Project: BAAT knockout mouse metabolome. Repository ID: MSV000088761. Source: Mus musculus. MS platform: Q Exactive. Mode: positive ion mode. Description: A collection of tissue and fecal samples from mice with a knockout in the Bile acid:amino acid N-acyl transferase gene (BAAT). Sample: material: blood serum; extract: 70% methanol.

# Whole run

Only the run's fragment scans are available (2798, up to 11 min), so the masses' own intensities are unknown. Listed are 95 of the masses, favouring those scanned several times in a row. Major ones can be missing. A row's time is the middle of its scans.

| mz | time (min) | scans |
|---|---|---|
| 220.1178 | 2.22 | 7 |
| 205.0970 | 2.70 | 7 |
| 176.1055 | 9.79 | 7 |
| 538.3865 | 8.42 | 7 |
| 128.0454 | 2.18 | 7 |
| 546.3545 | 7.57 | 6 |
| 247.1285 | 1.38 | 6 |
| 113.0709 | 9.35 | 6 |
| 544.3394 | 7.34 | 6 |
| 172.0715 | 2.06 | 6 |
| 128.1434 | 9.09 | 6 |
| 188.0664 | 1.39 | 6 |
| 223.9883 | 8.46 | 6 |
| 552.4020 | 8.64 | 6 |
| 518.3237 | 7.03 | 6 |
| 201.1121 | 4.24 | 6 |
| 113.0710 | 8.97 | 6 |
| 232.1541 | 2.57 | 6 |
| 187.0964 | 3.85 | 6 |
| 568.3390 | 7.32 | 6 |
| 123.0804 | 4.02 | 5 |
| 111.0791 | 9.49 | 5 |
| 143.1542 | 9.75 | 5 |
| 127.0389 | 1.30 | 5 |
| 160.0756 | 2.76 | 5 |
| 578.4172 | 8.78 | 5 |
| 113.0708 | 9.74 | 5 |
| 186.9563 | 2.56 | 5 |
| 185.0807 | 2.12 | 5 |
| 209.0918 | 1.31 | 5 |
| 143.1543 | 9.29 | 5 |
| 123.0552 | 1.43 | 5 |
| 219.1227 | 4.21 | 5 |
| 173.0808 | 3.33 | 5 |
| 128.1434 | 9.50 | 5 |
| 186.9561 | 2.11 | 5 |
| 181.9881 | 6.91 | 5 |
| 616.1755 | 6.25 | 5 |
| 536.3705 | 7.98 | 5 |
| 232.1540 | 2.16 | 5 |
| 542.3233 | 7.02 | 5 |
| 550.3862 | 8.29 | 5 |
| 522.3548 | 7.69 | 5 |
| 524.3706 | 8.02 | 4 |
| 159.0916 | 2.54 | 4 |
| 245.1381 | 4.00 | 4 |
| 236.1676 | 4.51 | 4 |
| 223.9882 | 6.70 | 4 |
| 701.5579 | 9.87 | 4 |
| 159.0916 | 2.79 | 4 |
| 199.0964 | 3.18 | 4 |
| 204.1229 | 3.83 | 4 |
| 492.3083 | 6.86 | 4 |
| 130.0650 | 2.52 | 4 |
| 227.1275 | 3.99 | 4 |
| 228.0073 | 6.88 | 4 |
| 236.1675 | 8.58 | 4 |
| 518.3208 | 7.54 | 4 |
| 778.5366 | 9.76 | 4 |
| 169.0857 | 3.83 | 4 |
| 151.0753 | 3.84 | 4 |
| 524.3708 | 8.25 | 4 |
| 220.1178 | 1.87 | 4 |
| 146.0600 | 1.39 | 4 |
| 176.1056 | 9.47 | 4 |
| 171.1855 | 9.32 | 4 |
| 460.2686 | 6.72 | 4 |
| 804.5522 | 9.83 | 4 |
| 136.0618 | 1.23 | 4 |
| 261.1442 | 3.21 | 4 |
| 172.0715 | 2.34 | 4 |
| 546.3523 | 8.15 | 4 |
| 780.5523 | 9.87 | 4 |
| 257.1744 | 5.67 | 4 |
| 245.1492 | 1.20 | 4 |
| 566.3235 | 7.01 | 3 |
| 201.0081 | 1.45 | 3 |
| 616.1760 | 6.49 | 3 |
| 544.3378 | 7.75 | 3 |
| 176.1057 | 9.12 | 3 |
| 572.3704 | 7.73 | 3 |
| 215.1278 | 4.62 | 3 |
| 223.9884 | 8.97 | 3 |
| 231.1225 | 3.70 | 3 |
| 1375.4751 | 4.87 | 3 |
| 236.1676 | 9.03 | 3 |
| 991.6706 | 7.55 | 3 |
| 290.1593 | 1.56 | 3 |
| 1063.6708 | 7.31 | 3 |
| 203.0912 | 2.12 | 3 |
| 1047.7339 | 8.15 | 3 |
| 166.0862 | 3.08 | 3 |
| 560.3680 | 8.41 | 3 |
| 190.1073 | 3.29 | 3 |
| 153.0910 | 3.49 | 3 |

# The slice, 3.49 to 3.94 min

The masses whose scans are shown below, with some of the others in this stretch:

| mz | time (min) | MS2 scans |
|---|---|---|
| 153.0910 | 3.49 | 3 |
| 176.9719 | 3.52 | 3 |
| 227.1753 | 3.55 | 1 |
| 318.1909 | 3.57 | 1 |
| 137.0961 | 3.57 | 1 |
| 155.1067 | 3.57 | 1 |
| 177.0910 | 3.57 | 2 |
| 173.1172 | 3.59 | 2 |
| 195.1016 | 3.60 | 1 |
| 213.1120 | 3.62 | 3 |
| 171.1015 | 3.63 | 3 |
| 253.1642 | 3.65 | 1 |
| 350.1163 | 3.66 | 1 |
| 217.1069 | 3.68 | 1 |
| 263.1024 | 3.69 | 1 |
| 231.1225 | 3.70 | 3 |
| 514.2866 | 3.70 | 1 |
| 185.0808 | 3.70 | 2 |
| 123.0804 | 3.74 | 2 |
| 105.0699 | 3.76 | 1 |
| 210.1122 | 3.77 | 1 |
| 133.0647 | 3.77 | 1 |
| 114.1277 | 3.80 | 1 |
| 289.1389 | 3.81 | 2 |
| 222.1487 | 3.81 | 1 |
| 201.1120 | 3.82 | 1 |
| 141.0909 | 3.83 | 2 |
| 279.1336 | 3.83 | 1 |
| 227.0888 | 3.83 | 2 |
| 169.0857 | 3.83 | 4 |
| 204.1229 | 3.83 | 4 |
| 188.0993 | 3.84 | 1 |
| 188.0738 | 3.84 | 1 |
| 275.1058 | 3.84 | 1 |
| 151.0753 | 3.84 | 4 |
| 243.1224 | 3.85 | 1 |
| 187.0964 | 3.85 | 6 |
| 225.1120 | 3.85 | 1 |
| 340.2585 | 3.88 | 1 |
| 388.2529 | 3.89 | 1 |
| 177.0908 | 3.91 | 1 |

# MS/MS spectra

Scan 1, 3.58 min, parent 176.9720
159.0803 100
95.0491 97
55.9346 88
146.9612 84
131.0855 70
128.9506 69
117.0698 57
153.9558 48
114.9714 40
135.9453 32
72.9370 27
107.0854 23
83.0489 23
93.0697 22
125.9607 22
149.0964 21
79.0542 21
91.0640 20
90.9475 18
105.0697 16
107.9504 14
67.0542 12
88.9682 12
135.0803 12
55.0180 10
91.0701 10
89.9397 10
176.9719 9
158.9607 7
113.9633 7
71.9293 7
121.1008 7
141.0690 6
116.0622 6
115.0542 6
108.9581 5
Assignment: Reads as iron adduct ion (FeC3H7NO4+). Confidence 0.89.

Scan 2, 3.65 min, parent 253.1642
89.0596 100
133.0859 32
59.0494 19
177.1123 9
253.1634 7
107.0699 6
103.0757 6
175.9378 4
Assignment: Likely formula C11H24O6 ([M+H]+, ion C11H25O6+). Confidence 0.97.
Candidates for C11H24O6 [M+H]+, with the chance of each:
  CC(CO)OCCOCCOCCOCCO (in silico), p=11%
  something else, p=89%

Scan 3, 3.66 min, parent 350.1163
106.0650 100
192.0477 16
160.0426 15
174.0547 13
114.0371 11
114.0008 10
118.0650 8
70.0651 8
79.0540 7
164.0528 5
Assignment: Neutral formula C16H19N3O4S ([M+H]+); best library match Ampicillin, SMILES CC1(C)SC2C(NC(=O)C(N)c3ccccc3)C(=O)N2C1C(=O)O.

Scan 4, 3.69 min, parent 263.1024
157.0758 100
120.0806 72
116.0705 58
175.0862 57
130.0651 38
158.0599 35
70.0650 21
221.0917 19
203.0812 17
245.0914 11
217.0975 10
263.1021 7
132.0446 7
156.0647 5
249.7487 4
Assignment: Likely formula C13H14N2O4 ([M+H]+, ion C13H15N2O4+). Confidence 0.71.
Candidates for C13H14N2O4 [M+H]+, with the chance of each:
  CC(=O)N1C(C(=O)O)CC2(O)c3ccccc3NC12, p=16%
  something else, p=84%

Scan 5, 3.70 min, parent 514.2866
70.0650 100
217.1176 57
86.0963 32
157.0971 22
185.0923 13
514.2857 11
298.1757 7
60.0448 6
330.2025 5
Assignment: Likely formula C23H39N5O8 ([M+H]+, ion C23H40N5O8+). Confidence 0.98.

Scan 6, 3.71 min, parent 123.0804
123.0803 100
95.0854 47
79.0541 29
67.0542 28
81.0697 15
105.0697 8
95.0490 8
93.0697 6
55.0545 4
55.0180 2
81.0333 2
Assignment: Ion formula C8H11O+; adduct and structure open. Confidence 1.00.

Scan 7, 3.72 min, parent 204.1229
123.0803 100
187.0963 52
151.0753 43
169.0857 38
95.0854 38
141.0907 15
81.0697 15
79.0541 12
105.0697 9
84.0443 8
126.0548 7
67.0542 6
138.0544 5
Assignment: Ion formula C9H18NO4+; adduct and structure open. Confidence 1.00.

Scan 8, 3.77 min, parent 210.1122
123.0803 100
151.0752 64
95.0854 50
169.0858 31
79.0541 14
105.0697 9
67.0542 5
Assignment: Ion formula probably C11H16NO3+. Confidence 0.70.

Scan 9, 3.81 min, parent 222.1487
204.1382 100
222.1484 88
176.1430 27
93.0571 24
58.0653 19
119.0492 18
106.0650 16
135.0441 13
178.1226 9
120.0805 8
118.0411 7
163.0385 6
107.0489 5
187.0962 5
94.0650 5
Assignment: Ion formula C13H20NO2+; adduct and structure open. Confidence 1.00.

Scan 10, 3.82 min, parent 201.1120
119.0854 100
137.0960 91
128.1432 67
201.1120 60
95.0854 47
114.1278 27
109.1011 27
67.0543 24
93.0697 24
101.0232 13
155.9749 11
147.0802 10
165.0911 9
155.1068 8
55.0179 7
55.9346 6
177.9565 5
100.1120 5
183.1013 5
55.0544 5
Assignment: Ion formula C10H17O4+; adduct and structure open. Confidence 1.00.

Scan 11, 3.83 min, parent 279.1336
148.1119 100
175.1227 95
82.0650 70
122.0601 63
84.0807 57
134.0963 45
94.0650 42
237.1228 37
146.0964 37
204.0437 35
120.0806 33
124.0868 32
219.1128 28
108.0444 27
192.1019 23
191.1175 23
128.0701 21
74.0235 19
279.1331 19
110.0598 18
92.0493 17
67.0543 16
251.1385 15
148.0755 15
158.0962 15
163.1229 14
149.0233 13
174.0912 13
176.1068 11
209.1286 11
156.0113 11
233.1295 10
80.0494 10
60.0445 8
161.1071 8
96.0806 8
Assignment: Ion formula probably C14H19N2O4+. Confidence 0.52.

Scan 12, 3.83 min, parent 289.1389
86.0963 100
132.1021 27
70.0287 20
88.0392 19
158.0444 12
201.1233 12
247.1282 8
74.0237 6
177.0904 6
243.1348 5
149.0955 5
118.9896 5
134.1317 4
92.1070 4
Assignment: Likely formula C12H20N2O6 ([M+H]+, ion C12H21N2O6+). Confidence 0.97. Likely class: Carboxylic acids and derivatives.

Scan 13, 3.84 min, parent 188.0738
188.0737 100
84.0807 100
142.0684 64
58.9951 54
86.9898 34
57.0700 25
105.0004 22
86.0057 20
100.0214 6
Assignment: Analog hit: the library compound | CC12CCC(=O)N1C(C(=O)O)CS2 | [M+H]+ | delta -13.9793 | +H2 -O. So [M+H]+ of C8H13NO2S. The formula is firmer than the structure.

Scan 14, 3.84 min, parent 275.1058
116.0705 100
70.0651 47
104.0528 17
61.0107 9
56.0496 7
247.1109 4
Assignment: Likely formula C11H18N2O4S ([M+H]+, ion C11H19N2O4S+). Confidence 1.00. Likely class: Carboxylic acids and derivatives.
Candidates for C11H18N2O4S [M+H]+, with the chance of each:
  CSCCC(NC=O)C(=O)N1CCCC1C(=O)O (in silico), p=23%
  something else, p=77%

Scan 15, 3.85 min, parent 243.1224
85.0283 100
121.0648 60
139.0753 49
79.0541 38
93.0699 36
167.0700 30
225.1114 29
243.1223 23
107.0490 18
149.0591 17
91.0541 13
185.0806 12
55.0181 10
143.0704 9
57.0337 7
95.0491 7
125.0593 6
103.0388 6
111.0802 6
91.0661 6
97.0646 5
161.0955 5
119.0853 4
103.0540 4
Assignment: Ion formula C12H19O5+; adduct and structure open. Confidence 0.99.

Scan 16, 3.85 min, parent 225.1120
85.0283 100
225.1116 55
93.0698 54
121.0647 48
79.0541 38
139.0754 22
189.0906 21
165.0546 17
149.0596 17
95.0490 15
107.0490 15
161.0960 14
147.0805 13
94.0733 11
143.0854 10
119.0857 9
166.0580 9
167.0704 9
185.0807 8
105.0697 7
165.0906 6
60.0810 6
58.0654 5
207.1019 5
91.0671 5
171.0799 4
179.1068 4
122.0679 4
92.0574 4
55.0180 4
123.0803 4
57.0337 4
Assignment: Ion formula C12H17O4+; adduct and structure open. Confidence 0.99.

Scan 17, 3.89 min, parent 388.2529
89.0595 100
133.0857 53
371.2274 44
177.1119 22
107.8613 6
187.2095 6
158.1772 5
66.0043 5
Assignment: [M+NH4]+ of C16H34O9: Octaethylene glycol, OCCOCCOCCOCCOCCOCCOCCOCCO. Confidence 0.91. Likely class: Organooxygen compounds.
Candidates for C16H34O9 [M+NH4]+, with the chance of each:
  Octaethylene glycol, OCCOCCOCCOCCOCCOCCOCCOCCO, p=91%
  something else, p=9%

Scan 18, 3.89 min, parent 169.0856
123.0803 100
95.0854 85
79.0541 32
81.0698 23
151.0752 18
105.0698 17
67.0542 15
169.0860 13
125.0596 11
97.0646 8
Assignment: Ion formula C9H13O3+; adduct and structure open. Confidence 1.00.

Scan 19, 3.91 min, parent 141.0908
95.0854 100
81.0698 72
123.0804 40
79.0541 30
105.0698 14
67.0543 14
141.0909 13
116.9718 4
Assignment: Ion formula C8H13O2+; adduct and structure open. Confidence 1.00.

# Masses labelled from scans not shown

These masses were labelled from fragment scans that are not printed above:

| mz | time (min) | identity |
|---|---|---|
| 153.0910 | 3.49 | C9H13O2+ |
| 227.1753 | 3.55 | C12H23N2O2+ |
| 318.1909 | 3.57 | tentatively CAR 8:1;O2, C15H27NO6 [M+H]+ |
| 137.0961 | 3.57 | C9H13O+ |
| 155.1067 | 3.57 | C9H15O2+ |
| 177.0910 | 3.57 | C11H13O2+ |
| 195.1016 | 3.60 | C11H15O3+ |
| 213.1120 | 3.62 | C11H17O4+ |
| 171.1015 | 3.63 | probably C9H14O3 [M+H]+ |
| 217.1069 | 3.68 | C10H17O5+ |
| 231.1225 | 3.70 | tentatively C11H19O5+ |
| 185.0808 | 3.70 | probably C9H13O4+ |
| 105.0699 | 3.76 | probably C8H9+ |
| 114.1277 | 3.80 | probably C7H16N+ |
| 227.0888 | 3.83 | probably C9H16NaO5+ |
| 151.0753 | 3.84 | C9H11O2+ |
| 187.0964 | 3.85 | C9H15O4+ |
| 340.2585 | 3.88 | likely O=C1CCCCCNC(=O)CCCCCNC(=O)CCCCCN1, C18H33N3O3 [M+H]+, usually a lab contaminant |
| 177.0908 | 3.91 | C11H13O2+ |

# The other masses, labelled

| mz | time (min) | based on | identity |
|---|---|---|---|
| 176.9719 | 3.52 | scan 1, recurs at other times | probably an iron adduct ion (perhaps background, or a peak's tail) |
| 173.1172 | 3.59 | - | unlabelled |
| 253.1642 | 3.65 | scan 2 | probably C11H24O6 [M+H]+ |
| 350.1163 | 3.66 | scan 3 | putatively Ampicillin, C16H19N3O4S [M+H]+ |
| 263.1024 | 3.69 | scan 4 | probably C13H14N2O4 [M+H]+ |
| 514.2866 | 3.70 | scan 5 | probably C23H39N5O8 [M+H]+ |
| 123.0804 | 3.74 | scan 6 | C8H11O+ |
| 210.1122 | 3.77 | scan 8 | tentatively C11H16NO3+ |
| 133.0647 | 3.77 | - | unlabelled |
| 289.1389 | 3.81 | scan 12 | probably C12H20N2O6 [M+H]+ |
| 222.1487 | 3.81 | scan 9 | C13H20NO2+ |
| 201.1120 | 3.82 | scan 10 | C10H17O4+ |
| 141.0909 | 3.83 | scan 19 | C8H13O2+ |
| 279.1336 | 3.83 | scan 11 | tentatively C14H19N2O4+ |
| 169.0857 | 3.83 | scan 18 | C9H13O3+ |
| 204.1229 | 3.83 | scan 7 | C9H18NO4+ |
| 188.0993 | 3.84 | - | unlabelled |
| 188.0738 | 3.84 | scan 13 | probably C8H13NO2S [M+H]+ |
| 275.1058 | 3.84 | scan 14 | probably C11H18N2O4S [M+H]+ |
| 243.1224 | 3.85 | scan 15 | C12H19O5+ |
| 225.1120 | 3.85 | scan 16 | C12H17O4+ |
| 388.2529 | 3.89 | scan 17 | Octaethylene glycol, C16H34O9 [M+NH4]+, usually a lab contaminant |